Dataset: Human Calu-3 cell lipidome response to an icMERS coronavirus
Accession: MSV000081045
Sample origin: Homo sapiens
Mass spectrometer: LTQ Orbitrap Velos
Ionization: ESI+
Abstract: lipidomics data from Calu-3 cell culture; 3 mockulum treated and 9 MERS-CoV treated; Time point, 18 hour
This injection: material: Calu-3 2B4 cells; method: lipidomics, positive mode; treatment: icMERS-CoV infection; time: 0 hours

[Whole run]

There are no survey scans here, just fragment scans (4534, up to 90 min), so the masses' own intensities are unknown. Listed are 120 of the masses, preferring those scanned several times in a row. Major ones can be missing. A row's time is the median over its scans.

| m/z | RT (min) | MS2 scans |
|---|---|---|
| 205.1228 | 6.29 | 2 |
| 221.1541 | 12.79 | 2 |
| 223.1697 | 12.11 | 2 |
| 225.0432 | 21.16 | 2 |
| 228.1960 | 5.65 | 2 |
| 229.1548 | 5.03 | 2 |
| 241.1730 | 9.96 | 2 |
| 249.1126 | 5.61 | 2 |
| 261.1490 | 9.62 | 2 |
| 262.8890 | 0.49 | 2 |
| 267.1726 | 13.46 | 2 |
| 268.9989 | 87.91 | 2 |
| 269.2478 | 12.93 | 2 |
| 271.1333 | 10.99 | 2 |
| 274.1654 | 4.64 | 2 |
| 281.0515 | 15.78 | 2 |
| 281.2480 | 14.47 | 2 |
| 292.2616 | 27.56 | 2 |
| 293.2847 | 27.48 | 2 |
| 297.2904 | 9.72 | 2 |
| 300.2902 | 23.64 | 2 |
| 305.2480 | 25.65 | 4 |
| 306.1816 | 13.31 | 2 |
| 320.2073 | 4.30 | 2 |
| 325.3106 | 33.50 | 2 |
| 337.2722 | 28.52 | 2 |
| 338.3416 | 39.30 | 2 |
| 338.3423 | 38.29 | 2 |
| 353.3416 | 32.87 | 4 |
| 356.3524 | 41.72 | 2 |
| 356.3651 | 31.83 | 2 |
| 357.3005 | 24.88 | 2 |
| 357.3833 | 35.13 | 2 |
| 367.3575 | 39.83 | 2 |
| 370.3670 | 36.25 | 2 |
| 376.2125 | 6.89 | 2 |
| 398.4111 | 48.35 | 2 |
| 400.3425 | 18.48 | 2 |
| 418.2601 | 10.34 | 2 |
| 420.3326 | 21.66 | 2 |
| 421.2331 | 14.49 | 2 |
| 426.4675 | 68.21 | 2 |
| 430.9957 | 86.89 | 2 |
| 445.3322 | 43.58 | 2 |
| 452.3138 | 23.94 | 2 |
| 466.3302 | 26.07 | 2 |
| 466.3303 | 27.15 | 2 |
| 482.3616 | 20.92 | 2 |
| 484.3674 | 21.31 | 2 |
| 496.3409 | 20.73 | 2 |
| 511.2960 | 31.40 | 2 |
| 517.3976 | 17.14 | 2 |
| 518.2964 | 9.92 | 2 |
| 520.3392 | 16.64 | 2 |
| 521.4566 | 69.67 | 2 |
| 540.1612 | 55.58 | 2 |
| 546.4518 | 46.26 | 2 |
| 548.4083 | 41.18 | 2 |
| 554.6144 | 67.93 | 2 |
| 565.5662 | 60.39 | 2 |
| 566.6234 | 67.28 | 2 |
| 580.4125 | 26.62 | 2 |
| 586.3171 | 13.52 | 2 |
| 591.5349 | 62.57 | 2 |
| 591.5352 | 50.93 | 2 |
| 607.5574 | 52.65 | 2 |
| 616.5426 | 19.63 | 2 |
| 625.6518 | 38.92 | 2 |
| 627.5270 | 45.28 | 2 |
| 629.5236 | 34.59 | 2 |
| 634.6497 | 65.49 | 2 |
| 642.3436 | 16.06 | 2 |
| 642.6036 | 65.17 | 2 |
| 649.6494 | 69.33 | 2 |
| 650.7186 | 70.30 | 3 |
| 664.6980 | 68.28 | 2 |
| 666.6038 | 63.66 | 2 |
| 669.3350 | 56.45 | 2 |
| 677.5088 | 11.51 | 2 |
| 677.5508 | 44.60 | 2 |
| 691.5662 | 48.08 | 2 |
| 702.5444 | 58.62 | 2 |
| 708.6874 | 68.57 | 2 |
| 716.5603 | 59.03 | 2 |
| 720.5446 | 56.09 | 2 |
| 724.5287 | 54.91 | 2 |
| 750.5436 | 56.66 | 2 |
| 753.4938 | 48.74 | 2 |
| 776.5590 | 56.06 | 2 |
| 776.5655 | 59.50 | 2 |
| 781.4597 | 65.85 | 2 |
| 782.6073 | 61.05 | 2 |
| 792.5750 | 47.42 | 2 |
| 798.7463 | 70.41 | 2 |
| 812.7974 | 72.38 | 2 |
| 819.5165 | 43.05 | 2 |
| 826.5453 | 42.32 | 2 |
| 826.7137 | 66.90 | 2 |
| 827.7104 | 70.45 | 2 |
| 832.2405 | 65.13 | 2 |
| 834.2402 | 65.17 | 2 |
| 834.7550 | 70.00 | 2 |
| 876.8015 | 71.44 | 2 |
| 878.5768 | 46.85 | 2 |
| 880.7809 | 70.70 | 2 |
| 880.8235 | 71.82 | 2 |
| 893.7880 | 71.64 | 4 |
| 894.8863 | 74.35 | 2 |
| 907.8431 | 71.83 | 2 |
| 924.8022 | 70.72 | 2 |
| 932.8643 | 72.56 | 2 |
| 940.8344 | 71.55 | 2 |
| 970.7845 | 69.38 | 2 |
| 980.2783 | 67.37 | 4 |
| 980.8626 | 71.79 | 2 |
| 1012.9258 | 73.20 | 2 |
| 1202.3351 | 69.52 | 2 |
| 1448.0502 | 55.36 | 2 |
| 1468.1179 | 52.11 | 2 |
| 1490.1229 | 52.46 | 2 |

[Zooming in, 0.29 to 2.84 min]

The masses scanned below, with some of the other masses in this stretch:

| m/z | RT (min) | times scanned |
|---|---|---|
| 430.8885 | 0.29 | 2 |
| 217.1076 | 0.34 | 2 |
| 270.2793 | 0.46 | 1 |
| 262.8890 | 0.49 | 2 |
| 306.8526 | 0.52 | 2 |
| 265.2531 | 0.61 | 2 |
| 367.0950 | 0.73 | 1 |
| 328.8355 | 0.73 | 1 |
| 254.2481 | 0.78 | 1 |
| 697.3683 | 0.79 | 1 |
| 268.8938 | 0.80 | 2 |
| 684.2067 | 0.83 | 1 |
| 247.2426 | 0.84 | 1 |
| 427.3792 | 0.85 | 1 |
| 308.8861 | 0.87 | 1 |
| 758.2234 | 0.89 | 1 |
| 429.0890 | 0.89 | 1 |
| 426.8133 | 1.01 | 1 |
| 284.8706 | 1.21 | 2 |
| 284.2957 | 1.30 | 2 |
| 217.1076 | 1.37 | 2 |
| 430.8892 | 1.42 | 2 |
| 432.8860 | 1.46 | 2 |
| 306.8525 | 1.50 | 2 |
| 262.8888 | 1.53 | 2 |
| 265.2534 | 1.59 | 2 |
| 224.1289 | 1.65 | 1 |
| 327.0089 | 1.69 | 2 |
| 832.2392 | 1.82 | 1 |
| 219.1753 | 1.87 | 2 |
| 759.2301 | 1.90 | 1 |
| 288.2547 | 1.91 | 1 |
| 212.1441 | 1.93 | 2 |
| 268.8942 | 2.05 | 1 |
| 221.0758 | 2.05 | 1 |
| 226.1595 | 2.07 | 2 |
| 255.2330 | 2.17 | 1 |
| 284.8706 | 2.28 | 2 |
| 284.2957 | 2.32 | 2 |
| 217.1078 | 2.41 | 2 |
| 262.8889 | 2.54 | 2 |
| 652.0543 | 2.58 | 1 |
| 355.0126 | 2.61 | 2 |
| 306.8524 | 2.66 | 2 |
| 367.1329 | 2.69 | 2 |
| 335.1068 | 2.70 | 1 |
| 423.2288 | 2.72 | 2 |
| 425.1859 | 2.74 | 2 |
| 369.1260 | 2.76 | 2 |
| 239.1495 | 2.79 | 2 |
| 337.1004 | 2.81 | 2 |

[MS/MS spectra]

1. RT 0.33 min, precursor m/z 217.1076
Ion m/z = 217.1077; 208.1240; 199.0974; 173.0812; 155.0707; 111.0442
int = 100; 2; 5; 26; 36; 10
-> Best ion formula, uncertain: C10H17O5+. This spectrum alone may not be enough to confirm it. Estimated probability 0.52.
Peak formulas, by exact mass:
- m/z 111.0442 C6H7O2+ (loss of C4H10O3)
- m/z 155.0707 C8H11O3+ (loss of C2H6O2)
- m/z 173.0812 C8H13O4+ (loss of C2H4O)
- m/z 199.0974 C10H15O4+ (loss of H2O)
- m/z 217.1077 C10H17O5+ precursor
Candidates, with the chance of each:
- 0.06 bis(2-hydroxyethyl) hexanedioate, O=C(CCCCC(=O)OCCO)OCCO as [M+H-H2O]+
- 0.06 Lactone G (AA-DEG), O=C1CCCCC(=O)OCCOCCO1 as [M+H]+
- 0.04 6-[2-(2-hydroxyethoxy)ethoxy]-6-oxohexanoic acid, O=C(O)CCCCC(=O)OCCOCCO as [M+H-H2O]+
- 0.84 something else

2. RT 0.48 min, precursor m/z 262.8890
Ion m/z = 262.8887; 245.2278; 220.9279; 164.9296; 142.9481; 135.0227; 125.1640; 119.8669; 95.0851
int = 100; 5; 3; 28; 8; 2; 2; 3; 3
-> Reads as inorganic or metal-containing ion. Estimated probability 0.80.

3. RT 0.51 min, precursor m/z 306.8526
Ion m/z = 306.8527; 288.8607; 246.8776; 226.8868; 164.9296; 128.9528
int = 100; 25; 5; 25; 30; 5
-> Reads as inorganic or metal-containing ion. A better scan would help confirm this. Estimated probability 0.78.

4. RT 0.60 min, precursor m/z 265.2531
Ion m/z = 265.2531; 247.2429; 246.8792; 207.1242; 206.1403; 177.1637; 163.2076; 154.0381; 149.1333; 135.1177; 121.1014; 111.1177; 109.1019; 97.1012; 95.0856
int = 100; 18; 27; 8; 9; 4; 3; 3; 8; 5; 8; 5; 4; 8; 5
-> Ion formula C18H33O+; adduct and structure open. Estimated probability 0.99. Class: Fatty Acyls.
Peak formulas, by exact mass:
- m/z 95.0856 C7H11+ (loss of C11H22O)
- m/z 97.1012 C7H13+ (loss of C11H20O)
- m/z 109.1019 C8H13+ (loss of C10H20O)
- m/z 111.1177 C8H15+ (loss of C10H18O)
- m/z 121.1014 C9H13+ (loss of C9H20O)
- m/z 135.1177 C10H15+ (loss of C8H18O)
- m/z 149.1333 C11H17+ (loss of C7H16O)
- m/z 177.1637 C13H21+ (loss of C5H12O)
- m/z 247.2429 C18H31+ (loss of H2O)
- m/z 265.2531 C18H33O+ precursor

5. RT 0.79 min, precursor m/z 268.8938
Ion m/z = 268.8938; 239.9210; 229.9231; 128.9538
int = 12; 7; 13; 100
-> Reads as inorganic or metal-containing ion. Estimated probability 0.80.

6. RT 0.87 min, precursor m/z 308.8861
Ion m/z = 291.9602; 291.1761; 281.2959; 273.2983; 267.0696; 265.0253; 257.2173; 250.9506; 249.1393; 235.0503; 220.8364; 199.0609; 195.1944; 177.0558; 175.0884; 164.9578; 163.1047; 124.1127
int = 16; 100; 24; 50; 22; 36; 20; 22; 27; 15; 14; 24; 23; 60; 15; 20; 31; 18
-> No confident match or formula.

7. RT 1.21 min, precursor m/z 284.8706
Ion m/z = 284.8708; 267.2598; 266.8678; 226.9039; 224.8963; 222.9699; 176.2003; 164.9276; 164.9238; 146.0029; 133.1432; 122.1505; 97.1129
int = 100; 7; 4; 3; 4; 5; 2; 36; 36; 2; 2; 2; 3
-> Reads as inorganic or metal-containing ion. Estimated probability 0.80.

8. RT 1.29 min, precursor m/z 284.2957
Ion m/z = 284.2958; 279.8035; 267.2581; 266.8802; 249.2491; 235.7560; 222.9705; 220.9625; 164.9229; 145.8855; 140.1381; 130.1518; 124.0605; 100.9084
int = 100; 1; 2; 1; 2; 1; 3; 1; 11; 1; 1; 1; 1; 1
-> Best ion formula, uncertain: C18H38NO+.

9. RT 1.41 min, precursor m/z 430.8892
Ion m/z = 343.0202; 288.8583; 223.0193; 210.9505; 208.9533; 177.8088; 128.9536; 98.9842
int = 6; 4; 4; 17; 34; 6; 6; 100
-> Reads as inorganic or metal-containing ion. Estimated probability 0.80.

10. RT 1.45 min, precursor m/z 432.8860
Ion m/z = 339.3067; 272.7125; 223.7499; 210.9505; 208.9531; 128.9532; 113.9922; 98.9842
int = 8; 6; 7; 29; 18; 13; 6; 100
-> Reads as inorganic or metal-containing ion. Estimated probability 0.80.

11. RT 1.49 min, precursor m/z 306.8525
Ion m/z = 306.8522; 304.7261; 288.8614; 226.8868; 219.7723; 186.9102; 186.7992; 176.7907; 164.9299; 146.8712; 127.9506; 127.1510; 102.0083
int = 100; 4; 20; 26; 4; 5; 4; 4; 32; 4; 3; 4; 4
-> Reads as inorganic or metal-containing ion. A better scan would help confirm this. Estimated probability 0.78.

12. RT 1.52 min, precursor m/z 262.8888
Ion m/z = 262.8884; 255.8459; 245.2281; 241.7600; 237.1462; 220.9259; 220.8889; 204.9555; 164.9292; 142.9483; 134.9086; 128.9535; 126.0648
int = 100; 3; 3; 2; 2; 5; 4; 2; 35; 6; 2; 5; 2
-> Reads as inorganic or metal-containing ion. Estimated probability 0.80.

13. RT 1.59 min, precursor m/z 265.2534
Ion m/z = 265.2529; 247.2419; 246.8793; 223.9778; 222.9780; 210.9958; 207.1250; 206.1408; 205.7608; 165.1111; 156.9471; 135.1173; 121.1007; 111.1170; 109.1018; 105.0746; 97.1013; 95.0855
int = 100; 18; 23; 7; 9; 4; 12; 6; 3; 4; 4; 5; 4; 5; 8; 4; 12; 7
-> Ion formula C18H33O+; adduct and structure open.

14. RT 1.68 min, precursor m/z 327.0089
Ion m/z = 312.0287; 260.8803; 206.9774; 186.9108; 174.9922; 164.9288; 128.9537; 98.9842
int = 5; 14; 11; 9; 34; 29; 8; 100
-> Best ion formula, uncertain: C9H19Cl3O4P+. Estimated probability 0.57.
Candidates for C9H18Cl3O4P [M+H]+, with the chance of each:
- 0.20 Tris(1-chloro-2-propyl)phosphate, CC(CCl)OP(=O)(OC(C)CCl)OC(C)CCl
- 0.80 something else

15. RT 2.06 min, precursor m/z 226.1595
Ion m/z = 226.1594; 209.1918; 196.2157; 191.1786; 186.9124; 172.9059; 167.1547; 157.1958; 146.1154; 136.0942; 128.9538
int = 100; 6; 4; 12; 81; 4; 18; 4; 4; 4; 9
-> Unknown.

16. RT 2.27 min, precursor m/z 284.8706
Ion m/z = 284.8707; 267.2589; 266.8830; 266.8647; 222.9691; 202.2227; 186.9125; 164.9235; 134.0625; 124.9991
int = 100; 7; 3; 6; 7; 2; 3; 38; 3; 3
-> Reads as inorganic or metal-containing ion. Estimated probability 0.65.

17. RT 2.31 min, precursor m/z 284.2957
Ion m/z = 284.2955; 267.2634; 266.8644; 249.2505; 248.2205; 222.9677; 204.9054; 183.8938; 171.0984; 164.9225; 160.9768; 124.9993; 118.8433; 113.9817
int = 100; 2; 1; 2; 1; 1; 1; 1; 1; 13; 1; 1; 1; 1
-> Best ion formula, uncertain: C18H38NO+.

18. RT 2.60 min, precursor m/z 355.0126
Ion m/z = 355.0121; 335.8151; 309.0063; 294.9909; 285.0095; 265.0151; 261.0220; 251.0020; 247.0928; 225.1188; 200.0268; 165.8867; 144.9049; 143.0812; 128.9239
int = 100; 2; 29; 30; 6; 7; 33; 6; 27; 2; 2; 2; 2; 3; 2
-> Losses from the precursor: CH2O2 to 309.0063, C2H4O2 to 294.9909. Low-mass fragments fit 143.0812 C6H11N2O2+.

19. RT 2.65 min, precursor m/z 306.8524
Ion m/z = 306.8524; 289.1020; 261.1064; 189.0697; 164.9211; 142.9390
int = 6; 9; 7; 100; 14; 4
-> Reads as inorganic or metal-containing ion. A better scan would help confirm this. Estimated probability 0.78.

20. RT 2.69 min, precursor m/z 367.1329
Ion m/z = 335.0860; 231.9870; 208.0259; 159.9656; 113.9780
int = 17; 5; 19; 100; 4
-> Ion formula C17H23N2O5S+; adduct and structure open. A better scan would help confirm this. Some main peaks are unassigned, so the spectrum may be mixed.

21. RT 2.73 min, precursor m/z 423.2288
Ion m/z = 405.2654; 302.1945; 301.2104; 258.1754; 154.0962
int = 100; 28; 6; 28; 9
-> Ion formula C25H31N2O4+; adduct and structure open. A better scan would help confirm this. Some main peaks are unassigned, so the spectrum may be mixed.

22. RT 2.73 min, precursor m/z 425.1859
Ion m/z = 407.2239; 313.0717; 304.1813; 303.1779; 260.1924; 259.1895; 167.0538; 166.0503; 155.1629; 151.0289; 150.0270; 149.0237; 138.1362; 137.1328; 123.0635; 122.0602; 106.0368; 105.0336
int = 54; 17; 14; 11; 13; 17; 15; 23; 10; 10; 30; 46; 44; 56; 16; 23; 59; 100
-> Low-mass fragments fit 137.1328 C10H17+, 122.0602 C7H8NO+.

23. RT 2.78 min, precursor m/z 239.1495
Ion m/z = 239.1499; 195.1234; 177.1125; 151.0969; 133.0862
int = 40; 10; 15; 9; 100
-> Tentatively pentaethylene glycol, OCCOCCOCCOCCOCCO (C10H22O6, [M+H]+). Estimated probability 0.68. Class: Organooxygen compounds.
Peak formulas, by exact mass:
- m/z 133.0862 C6H13O3+ (loss of C4H10O3)
- m/z 151.0969 C6H15O4+ (loss of C4H8O2)
- m/z 177.1125 C8H17O4+ (loss of C2H6O2)
- m/z 195.1234 C8H19O5+ (loss of C2H4O)
- m/z 239.1499 C10H23O6+ precursor
Candidates for C10H22O6 [M+H]+, with the chance of each:
- 0.68 pentaethylene glycol, OCCOCCOCCOCCOCCO
- 0.32 something else

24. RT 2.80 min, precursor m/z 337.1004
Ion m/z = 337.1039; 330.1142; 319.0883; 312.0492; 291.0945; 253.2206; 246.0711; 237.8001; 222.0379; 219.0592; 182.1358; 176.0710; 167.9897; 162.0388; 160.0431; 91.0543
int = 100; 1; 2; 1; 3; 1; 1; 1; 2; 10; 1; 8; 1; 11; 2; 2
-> Losses from the precursor: CH2O2 to 291.0945. Low-mass fragments fit 91.0543 C7H7+.

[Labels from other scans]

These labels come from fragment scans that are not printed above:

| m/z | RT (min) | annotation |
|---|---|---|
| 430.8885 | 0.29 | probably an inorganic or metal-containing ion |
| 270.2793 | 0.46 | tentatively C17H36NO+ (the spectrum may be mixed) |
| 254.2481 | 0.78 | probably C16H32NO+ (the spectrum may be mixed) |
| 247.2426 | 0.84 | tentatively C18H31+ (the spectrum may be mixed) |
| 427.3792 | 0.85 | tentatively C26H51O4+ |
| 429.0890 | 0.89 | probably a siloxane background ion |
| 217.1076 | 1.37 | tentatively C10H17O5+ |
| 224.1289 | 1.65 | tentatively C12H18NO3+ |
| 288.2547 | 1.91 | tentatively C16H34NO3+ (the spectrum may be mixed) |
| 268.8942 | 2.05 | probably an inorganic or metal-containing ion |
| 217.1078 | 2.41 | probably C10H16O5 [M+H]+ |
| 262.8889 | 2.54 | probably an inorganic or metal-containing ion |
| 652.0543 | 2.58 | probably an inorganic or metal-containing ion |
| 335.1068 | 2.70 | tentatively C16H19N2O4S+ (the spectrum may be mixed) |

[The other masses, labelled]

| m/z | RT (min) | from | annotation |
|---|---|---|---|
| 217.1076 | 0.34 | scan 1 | tentatively C10H17O5+ |
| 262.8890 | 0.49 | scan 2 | probably an inorganic or metal-containing ion |
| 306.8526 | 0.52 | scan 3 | probably an inorganic or metal-containing ion |
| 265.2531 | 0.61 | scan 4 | C18H33O+ |
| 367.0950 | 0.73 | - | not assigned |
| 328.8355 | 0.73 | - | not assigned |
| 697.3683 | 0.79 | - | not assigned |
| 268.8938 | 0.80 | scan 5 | probably an inorganic or metal-containing ion |
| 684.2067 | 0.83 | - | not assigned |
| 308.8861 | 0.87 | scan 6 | not assigned |
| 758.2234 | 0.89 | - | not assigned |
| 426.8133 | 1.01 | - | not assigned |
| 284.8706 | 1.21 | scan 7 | probably an inorganic or metal-containing ion |
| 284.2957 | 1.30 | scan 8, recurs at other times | tentatively C18H38NO+ (perhaps background, or a peak's tail) |
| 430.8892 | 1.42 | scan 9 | probably an inorganic or metal-containing ion |
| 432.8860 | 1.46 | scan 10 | probably an inorganic or metal-containing ion |
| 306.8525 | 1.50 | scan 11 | probably an inorganic or metal-containing ion |
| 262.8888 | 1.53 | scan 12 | probably an inorganic or metal-containing ion |
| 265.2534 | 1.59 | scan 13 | probably C18H33O+ |
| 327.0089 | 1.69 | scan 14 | tentatively C9H19Cl3O4P+ |
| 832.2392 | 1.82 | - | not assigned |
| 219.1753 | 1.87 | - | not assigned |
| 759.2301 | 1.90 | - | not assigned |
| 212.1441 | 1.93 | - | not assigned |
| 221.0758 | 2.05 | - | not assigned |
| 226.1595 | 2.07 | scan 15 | not assigned |
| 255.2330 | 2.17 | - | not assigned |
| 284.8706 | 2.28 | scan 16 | probably an inorganic or metal-containing ion |
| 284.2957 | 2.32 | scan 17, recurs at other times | tentatively C18H38NO+ (perhaps background, or a peak's tail) |
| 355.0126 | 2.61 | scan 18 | not assigned |
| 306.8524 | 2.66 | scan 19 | probably an inorganic or metal-containing ion |
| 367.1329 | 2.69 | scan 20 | probably C17H23N2O5S+ (the spectrum may be mixed) |
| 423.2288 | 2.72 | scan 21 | probably C25H31N2O4+ (the spectrum may be mixed) |
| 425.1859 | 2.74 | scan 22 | not assigned |
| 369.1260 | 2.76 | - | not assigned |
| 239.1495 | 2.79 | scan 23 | tentatively pentaethylene glycol, C10H22O6 [M+H]+, usually a lab contaminant |
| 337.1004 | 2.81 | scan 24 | not assigned |